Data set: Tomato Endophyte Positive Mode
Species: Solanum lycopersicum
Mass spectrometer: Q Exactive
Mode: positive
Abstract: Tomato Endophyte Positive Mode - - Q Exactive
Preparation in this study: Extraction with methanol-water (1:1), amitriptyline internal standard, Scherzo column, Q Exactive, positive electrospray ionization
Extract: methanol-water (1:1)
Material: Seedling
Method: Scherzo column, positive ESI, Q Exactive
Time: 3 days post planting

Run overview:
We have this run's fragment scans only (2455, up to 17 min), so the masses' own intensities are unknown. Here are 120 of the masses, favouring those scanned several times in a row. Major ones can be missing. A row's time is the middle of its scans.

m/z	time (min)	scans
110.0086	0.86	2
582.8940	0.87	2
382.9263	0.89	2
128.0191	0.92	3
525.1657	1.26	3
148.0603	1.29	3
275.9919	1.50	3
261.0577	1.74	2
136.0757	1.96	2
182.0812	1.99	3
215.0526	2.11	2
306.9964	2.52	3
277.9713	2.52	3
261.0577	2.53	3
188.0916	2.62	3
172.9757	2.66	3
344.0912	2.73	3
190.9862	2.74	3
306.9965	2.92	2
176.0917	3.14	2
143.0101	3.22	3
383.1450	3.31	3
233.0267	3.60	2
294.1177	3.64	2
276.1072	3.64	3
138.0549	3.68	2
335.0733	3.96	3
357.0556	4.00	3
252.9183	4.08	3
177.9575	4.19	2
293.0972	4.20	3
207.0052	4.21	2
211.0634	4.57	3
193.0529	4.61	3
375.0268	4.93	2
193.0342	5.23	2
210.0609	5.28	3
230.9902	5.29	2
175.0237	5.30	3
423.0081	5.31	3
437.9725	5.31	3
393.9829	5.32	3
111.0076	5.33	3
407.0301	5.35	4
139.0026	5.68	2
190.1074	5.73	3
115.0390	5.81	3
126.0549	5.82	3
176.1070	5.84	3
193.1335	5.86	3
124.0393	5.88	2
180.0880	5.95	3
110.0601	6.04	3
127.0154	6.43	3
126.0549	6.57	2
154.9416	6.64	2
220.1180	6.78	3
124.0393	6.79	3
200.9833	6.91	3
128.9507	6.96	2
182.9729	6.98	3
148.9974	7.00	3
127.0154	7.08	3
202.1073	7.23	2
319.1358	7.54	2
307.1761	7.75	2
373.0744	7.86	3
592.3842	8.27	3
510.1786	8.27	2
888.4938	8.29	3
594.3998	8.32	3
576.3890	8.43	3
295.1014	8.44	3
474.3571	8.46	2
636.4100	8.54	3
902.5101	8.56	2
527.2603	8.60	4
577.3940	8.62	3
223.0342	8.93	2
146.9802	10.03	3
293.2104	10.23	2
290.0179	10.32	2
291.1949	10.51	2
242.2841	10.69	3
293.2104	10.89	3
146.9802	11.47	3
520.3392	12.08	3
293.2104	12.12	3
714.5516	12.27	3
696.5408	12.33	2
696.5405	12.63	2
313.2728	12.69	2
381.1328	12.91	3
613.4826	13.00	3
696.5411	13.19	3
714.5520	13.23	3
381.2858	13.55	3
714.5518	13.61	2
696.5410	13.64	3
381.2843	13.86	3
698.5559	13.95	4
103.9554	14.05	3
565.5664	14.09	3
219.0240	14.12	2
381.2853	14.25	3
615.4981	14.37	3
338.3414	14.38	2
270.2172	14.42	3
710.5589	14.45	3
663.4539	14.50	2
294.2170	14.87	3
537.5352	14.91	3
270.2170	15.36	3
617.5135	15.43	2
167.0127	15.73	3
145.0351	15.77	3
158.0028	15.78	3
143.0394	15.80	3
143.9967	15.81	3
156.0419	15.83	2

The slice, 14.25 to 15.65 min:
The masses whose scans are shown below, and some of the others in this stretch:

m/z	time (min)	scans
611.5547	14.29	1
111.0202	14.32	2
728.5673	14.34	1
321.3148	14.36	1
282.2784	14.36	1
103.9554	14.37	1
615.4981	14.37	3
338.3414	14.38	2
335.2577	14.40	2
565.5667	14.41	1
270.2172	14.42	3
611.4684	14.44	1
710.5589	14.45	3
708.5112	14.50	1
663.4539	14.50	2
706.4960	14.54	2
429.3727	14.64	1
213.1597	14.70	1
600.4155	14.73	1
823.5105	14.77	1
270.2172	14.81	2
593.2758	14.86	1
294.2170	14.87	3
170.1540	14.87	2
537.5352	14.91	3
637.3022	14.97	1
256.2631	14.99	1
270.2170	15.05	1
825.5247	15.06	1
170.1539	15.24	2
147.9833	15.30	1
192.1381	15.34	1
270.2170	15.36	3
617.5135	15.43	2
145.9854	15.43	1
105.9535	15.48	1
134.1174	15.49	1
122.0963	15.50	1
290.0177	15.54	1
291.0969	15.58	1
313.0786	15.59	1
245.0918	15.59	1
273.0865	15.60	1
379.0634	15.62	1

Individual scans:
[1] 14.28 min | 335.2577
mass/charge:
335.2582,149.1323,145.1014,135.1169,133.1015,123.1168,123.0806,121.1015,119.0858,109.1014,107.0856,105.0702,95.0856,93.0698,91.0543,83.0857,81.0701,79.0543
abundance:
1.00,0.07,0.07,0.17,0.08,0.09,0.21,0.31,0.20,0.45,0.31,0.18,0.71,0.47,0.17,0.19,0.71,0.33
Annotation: Ion formula C21H35O3+; adduct and structure open.
Assigned peaks:
79.0543 = C6H7+
81.0701 = C6H9+
83.0857 = C6H11+
91.0543 = C7H7+
93.0698 = C7H9+
95.0856 = C7H11+
105.0702 = C8H9+
107.0856 = C8H11+
109.1014 = C8H13+
119.0858 = C9H11+
121.1015 = C9H13+
123.0806 = C8H11O+
123.1168 = C9H15+
133.1015 = C10H13+
135.1169 = C10H15+
145.1014 = C11H13+ (C10H22O3 lost)
149.1323 = C11H17+ (C10H18O3 lost)
335.2582 = precursor

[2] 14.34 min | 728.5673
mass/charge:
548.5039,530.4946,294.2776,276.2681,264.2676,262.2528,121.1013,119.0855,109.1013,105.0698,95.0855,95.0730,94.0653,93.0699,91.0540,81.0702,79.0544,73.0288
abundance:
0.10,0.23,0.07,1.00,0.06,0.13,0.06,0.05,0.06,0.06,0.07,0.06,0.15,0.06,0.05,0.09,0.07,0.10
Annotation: Lipid HexCer 35:2;O3 (C41H77NO9, [M+H]+); chains and positions are not fixed.
Assigned peaks:
73.0288 = C3H5O2+
79.0544 = C6H7+
81.0702 = C6H9+
91.0540 = C7H7+
93.0699 = C7H9+
94.0653 = C6H8N+
95.0855 = C7H11+
105.0698 = C8H9+
109.1013 = C8H13+
119.0855 = C9H11+
121.1013 = C9H13+
262.2528 = C18H32N+
264.2676 = C18H34N+
276.2681 = C19H34N+
530.4946 = C35H64NO2+ (C6H14O7 lost)
548.5039 = C35H66NO3+ (C6H12O6 lost)

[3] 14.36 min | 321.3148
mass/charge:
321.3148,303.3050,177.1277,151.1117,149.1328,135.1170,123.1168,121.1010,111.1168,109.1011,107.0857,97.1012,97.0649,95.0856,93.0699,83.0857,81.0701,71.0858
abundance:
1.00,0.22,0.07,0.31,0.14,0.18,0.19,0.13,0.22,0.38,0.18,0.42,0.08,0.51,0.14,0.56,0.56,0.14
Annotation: Ion formula C22H41O+; adduct and structure open.
Assigned peaks:
71.0858 = C5H11+
81.0701 = C6H9+
83.0857 = C6H11+
93.0699 = C7H9+
95.0856 = C7H11+
97.0649 = C6H9O+
97.1012 = C7H13+
107.0857 = C8H11+
109.1011 = C8H13+
111.1168 = C8H15+
121.1010 = C9H13+
123.1168 = C9H15+ (C13H26O lost)
135.1170 = C10H15+ (C12H26O lost)
149.1328 = C11H17+ (C11H24O lost)
151.1117 = C10H15O+ (C12H26 lost)
303.3050 = C22H39+ (H2O lost)
321.3148 = precursor

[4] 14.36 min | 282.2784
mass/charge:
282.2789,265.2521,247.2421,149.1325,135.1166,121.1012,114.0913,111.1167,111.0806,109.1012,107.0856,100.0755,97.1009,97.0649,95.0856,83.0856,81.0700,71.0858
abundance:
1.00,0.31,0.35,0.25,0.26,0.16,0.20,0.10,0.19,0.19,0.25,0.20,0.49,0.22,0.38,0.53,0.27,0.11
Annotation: Ion formula C18H36NO+; adduct and structure open. Likely class: Fatty Acyls. May be an in-source fragment.
Assigned peaks:
71.0858 = C5H11+
81.0700 = C6H9+
83.0856 = C6H11+ (C12H25NO lost)
95.0856 = C7H11+ (C11H25NO lost)
97.0649 = C6H9O+ (C12H27N lost)
97.1009 = C7H13+ (C11H23NO lost)
100.0755 = C5H10NO+ (C13H26 lost)
107.0856 = C8H11+
109.1012 = C8H13+ (C10H23NO lost)
111.0806 = C7H11O+ (C11H25N lost)
111.1167 = C8H15+ (C10H21NO lost)
114.0913 = C6H12NO+ (C12H24 lost)
121.1012 = C9H13+
135.1166 = C10H15+
149.1325 = C11H17+
247.2421 = C18H31+ (H2O + NH3 lost)
265.2521 = C18H33O+ (NH3 lost)
282.2789 = precursor

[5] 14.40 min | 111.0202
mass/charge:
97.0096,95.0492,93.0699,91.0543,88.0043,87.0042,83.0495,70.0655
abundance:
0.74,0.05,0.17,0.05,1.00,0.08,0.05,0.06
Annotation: No annotation.

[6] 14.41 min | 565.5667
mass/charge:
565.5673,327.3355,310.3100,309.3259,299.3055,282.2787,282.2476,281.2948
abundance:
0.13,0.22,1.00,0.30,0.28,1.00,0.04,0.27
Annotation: [M+H]+ of C36H72N2O2; probably N-[2-(hexadecanoylamino)ethyl]octadecanamide, CCCCCCCCCCCCCCCCCC(=O)NCCNC(=O)CCCCCCCCCCCCCCC or a near isomer. Likely class: Fatty Acyls.
Assigned peaks:
281.2948 = C18H37N2+
282.2787 = C18H36NO+
299.3055 = C18H39N2O+
309.3259 = C20H41N2+
310.3100 = C20H40NO+
565.5673 = precursor

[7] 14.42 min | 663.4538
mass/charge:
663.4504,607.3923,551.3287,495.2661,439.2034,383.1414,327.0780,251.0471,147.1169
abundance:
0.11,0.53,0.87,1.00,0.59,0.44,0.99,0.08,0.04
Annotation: Precursor loses C4H8 to 607.3923. Candidate ion formulas, none certain: C42H64O4P+ 0.53. If right, neutral C42H63O4P, [M+H]+. Assuming C42H64O4P+: fragments: 607.3923 C38H56O4P+, 551.3287 C34H48O4P+, 495.2661 C30H40O4P+, 439.2034 C26H32O4P+, 383.1414 C22H24O4P+, 327.0780 C18H16O4P+, 251.0471 C12H12O4P+, 147.1169 C11H15+.

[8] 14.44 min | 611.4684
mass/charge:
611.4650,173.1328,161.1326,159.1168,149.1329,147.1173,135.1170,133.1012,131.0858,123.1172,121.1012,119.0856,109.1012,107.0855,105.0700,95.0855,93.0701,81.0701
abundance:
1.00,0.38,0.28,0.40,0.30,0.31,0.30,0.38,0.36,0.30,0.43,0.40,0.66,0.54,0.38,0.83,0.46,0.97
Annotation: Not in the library, but it fragments like DG 36:6 offset by -2.0157 = -H2. So [M+H]+ of C39H62O5. Reads as two fewer hydrogens (one more ring or double bond). The link is tentative.
Assigned peaks:
81.0701 = C6H9+
93.0701 = C7H9+
95.0855 = C7H11+
105.0700 = C8H9+
107.0855 = C8H11+
109.1012 = C8H13+
119.0856 = C9H11+
121.1012 = C9H13+
123.1172 = C9H15+
131.0858 = C10H11+
133.1012 = C10H13+
135.1170 = C10H15+
147.1173 = C11H15+
149.1329 = C11H17+
159.1168 = C12H15+
161.1326 = C12H17+
173.1328 = C13H17+
611.4650 = precursor

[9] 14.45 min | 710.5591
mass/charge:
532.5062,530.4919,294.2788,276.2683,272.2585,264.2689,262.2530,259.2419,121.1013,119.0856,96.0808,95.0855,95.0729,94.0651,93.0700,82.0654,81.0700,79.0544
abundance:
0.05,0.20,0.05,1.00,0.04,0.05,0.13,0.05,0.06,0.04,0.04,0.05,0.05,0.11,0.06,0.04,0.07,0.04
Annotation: Ion formula C41H76NO8+; adduct and structure open. Likely class: Sphingolipids.
Assigned peaks:
81.0700 = C6H9+
93.0700 = C7H9+
94.0651 = C6H8N+
95.0855 = C7H11+
96.0808 = C6H10N+
121.1013 = C9H13+
259.2419 = C19H31+
262.2530 = C18H32N+
264.2689 = C18H34N+
276.2683 = C19H34N+
294.2788 = C19H36NO+
530.4919 = C35H64NO2+ (C6H12O6 lost)

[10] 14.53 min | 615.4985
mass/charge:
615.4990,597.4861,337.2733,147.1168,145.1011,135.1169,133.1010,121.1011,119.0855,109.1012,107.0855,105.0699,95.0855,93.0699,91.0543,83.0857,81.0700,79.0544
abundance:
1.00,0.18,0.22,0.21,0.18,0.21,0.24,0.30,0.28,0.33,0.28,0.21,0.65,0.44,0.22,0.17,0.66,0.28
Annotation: Ion C39H67O5+, likely [M+H]+ of C39H66O5; structure open. Likely class: Glycerolipids.
Assigned peaks:
79.0544 = C6H7+
81.0700 = C6H9+
83.0857 = C6H11+
91.0543 = C7H7+
93.0699 = C7H9+
95.0855 = C7H11+
105.0699 = C8H9+
107.0855 = C8H11+
109.1012 = C8H13+
119.0855 = C9H11+
121.1011 = C9H13+
133.1010 = C10H13+
135.1169 = C10H15+
145.1011 = C11H13+
147.1168 = C11H15+
337.2733 = C21H37O3+
597.4861 = C39H65O4+ (H2O lost)
615.4990 = precursor

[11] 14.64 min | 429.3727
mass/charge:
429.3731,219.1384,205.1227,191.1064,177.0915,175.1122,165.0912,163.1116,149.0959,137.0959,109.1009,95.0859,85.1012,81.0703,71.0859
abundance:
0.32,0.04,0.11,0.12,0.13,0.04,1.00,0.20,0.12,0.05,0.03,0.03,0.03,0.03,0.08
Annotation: Ion formula C29H49O2+; adduct and structure open. Likely class: Prenol lipids.
Assigned peaks:
71.0859 = C5H11+
137.0959 = C9H13O+
149.0959 = C10H13O+
163.1116 = C11H15O+
165.0912 = C10H13O2+
177.0915 = C11H13O2+
191.1064 = C12H15O2+
205.1227 = C13H17O2+
219.1384 = C14H19O2+
429.3731 = precursor

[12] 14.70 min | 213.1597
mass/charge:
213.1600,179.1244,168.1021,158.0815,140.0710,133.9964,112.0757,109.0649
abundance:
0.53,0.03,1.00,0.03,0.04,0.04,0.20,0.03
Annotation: Ion C11H21N2O2+, likely [M+H]+ of C11H20N2O2; structure open.
Assigned peaks:
112.0757 = C6H10NO+ (C5H11NO lost)
140.0710 = C7H10NO2+ (C4H11N lost)
168.1021 = C9H14NO2+ (C2H7N lost)
213.1600 = precursor

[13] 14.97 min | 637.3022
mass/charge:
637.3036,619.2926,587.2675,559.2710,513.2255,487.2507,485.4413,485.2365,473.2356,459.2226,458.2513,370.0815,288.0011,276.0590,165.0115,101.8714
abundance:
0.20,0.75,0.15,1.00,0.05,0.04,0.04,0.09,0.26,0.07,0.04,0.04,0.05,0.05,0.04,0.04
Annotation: Ion C37H41N4O6+, likely [M+H]+ of C37H40N4O6; structure open.
Assigned peaks:
370.0815 = C21H12N3O4+
459.2226 = C23H31N4O6+ (C14H10 lost)
473.2356 = C33H31NO2+•
559.2710 = C35H35N4O3+ (C2H6O3 lost)
587.2675 = C36H35N4O4+
619.2926 = C37H39N4O5+ (H2O lost)
637.3036 = precursor

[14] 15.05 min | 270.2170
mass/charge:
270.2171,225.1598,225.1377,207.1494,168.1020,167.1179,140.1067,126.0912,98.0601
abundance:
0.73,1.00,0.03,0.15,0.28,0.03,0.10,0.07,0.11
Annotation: Ion C14H28N3O2+, likely [M+H]+ of C14H27N3O2; structure open.
Assigned peaks:
98.0601 = C5H8NO+ (C9H20N2O lost)
126.0912 = C7H12NO+ (C7H16N2O lost)
140.1067 = C8H14NO+ (C6H14N2O lost)
168.1020 = C9H14NO2+ (C5H14N2 lost)
207.1494 = C12H19N2O+
225.1598 = C12H21N2O2+ (C2H7N lost)
270.2171 = precursor

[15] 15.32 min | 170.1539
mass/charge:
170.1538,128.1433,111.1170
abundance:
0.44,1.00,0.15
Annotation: Ion C10H20NO+, likely [M+H]+ of C10H19NO; structure open.
Assigned peaks:
111.1170 = C8H15+ (C2H5NO lost)
128.1433 = C8H18N+ (C2H2O lost)
170.1538 = precursor

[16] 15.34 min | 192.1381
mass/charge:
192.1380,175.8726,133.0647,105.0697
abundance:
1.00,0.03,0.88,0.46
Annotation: Ion formula C12H18NO+; adduct and structure open.
Assigned peaks:
105.0697 = C8H9+ (C4H9NO lost)
133.0647 = C9H9O+ (C3H9N lost)
192.1380 = precursor

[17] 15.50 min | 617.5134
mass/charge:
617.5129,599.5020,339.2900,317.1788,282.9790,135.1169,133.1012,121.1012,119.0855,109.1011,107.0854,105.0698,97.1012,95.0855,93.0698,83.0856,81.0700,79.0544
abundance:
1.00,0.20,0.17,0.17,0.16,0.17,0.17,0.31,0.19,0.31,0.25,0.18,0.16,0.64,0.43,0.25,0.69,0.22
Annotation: Best ion formula, uncertain: C39H69O5+.
Assigned peaks:
79.0544 = C6H7+
81.0700 = C6H9+
83.0856 = C6H11+
93.0698 = C7H9+
95.0855 = C7H11+
97.1012 = C7H13+
105.0698 = C8H9+
107.0854 = C8H11+
109.1011 = C8H13+
119.0855 = C9H11+
121.1012 = C9H13+
133.1012 = C10H13+
135.1169 = C10H15+
339.2900 = C21H39O3+
599.5020 = C39H67O4+ (H2O lost)
617.5129 = precursor

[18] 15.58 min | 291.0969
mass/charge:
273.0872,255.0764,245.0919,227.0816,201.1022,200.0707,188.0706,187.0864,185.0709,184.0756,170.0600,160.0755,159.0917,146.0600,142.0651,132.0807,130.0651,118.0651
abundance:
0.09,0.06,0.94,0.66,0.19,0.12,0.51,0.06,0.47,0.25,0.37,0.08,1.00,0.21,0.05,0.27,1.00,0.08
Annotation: [M+H]+ of C14H14N2O5; best candidate, uncertain: Malonyltryptophan, O=C(O)CC(=O)NC(Cc1c[nH]c2ccccc12)C(=O)O. Likely class: Carboxylic acids and derivatives.
Assigned peaks:
118.0651 = C8H8N+ (C6H7NO5 lost)
130.0651 = C9H8N+ (C5H7NO5 lost)
132.0807 = C9H10N+ (C5H5NO5 lost)
142.0651 = C10H8N+ (C4H7NO5 lost)
146.0600 = C9H8NO+ (C5H7NO4 lost)
159.0917 = C10H11N2+ (C4H4O5 lost)
160.0755 = C10H10NO+ (C4H5NO4 lost)
170.0600 = C11H8NO+ (C3H7NO4 lost)
184.0756 = C12H10NO+ (C2H5NO4 lost)
185.0709 = C11H9N2O+ (C3H6O4 lost)
187.0864 = C11H11N2O+ (C3H4O4 lost)
188.0706 = C11H10NO2+ (C3H5NO3 lost)
200.0707 = C12H10NO2+ (C2H5NO3 lost)
201.1022 = C12H13N2O+ (C2H2O4 lost)
227.0816 = C13H11N2O2+ (CH2O2 + H2O lost)
245.0919 = C13H13N2O3+ (CH2O2 lost)
255.0764 = C14H11N2O3+ (2 H2O lost)
273.0872 = C14H13N2O4+ (H2O lost)
Ranked candidates for C14H14N2O5 [M+H]+:
Malonyltryptophan, O=C(O)CC(=O)NC(Cc1c[nH]c2ccccc12)C(=O)O 52%
other 48%

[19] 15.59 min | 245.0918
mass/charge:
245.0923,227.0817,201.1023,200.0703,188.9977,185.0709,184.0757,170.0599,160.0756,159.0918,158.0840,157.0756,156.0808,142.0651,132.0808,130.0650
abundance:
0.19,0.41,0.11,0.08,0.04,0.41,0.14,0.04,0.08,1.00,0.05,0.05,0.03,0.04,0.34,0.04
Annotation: Ion formula C13H13N2O3+; adduct and structure open.
Assigned peaks:
130.0650 = C9H8N+ (C4H5NO3 lost)
132.0808 = C9H10N+ (C4H3NO3 lost)
157.0756 = C10H9N2+ (C3H4O3 lost)
159.0918 = C10H11N2+ (C3H2O3 lost)
160.0756 = C10H10NO+ (C3H3NO2 lost)
184.0757 = C12H10NO+ (CH3NO2 lost)
185.0709 = C11H9N2O+ (C2H4O2 lost)
200.0703 = C12H10NO2+ (CH3NO lost)
201.1023 = C12H13N2O+ (CO2 lost)
227.0817 = C13H11N2O2+ (H2O lost)
245.0923 = precursor

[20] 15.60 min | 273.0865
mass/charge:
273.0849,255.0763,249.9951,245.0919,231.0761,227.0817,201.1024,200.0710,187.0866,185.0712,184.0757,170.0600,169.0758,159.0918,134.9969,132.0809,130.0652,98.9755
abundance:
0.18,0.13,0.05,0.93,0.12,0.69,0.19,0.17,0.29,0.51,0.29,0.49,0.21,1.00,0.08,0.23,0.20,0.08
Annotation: Comes out with scan 18, and the two masses fit one molecule, C14H14N2O5, as [M+H]+ there and [M+H-H2O]+ here. That would make the ion C14H13N2O4+.
Assigned peaks:
130.0652 = C9H8N+ (C5H5NO4 lost)
132.0809 = C9H10N+ (C5H3NO4 lost)
159.0918 = C10H11N2+ (C4H2O4 lost)
169.0758 = C11H9N2+ (C3H4O4 lost)
170.0600 = C11H8NO+ (C3H5NO3 lost)
184.0757 = C12H10NO+ (C2H3NO3 lost)
185.0712 = C11H9N2O+ (C3H4O3 lost)
187.0866 = C11H11N2O+ (C3H2O3 lost)
200.0710 = C12H10NO2+ (C2H3NO2 lost)
201.1024 = C12H13N2O+ (C2O3 lost)
227.0817 = C13H11N2O2+ (CH2O2 lost)
231.0761 = C12H11N2O3+ (C2H2O lost)
245.0919 = C13H13N2O3+ (CO lost)
255.0763 = C14H11N2O3+ (H2O lost)
273.0849 = precursor

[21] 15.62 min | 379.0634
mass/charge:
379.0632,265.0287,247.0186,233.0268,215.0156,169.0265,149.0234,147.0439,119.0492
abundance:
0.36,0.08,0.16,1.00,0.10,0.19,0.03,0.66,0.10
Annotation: [M+Na]+ of C15H16O10: Coumaroyl + C6H9O8, O=C(C=Cc1ccc(O)cc1)OC(C(=O)O)C(O)C(O)C(O)C(=O)O, or an isomer much like it.
Assigned peaks:
119.0492 = C8H7O+
147.0439 = C9H7O2+
169.0265 = C9H6NaO2+
215.0156 = C6H8NaO7+ (C9H8O3 lost)
233.0268 = C6H10NaO8+ (C9H6O2 lost)
379.0632 = precursor
Ranked candidates for C15H16O10 [M+Na]+:
Coumaroyl + C6H9O8, O=C(C=Cc1ccc(O)cc1)OC(C(=O)O)C(O)C(O)C(O)C(=O)O 33%
other 67%

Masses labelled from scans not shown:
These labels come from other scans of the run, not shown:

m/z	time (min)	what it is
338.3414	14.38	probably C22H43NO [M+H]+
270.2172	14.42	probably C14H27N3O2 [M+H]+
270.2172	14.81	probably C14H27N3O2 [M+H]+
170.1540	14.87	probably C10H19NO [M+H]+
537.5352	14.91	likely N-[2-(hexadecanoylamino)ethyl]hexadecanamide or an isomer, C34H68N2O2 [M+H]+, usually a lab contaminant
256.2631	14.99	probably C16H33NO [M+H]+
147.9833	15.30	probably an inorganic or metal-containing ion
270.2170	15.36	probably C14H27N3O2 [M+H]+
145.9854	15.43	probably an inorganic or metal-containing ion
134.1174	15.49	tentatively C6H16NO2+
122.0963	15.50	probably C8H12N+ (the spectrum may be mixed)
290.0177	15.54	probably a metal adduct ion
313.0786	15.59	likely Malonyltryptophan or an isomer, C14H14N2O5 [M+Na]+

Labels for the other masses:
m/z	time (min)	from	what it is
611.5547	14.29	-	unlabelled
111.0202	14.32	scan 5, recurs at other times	unlabelled (perhaps background, or a peak's tail)
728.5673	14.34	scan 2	HexCer 35:2;O3, C41H77NO9 [M+H]+
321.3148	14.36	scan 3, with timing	probably [M+H-NH3]+ of the molecule that gives 338.3414 (C22H43NO)
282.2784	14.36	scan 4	C18H36NO+
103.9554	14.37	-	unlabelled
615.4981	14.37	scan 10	probably C39H66O5 [M+H]+
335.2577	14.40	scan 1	C21H35O3+
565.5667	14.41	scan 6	likely N-[2-(hexadecanoylamino)ethyl]octadecanamide or an isomer, C36H72N2O2 [M+H]+, usually a lab contaminant
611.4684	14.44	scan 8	probably C39H62O5 [M+H]+
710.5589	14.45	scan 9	C41H76NO8+
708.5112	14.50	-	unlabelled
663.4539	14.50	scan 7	unlabelled
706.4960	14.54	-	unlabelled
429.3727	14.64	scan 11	C29H49O2+
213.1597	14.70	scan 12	probably C11H20N2O2 [M+H]+
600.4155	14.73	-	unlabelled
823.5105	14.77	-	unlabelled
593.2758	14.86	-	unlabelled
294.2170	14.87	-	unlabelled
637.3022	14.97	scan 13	probably C37H40N4O6 [M+H]+
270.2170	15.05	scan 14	probably C14H27N3O2 [M+H]+
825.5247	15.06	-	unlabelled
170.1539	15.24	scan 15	probably C10H19NO [M+H]+
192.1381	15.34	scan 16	C12H18NO+
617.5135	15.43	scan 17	tentatively C39H69O5+
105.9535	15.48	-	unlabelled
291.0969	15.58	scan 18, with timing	probably [M+H]+ of the molecule that gives 313.0786 (likely Malonyltryptophan or an isomer)
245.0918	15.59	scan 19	C13H13N2O3+
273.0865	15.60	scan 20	C14H13N2O4+
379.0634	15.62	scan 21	Coumaroyl + C6H9O8 or an isomer, C15H16O10 [M+Na]+

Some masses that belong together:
- At 14.38 min, 2 masses probably come from one molecule, C22H43NO: 338.3414 [M+H]+ and 321.3148 [M+H-NH3]+.
- At 15.59 min, 2 masses probably come from one molecule, likely Malonyltryptophan or an isomer (C14H14N2O5): 313.0786 [M+Na]+ and 291.0969 [M+H]+.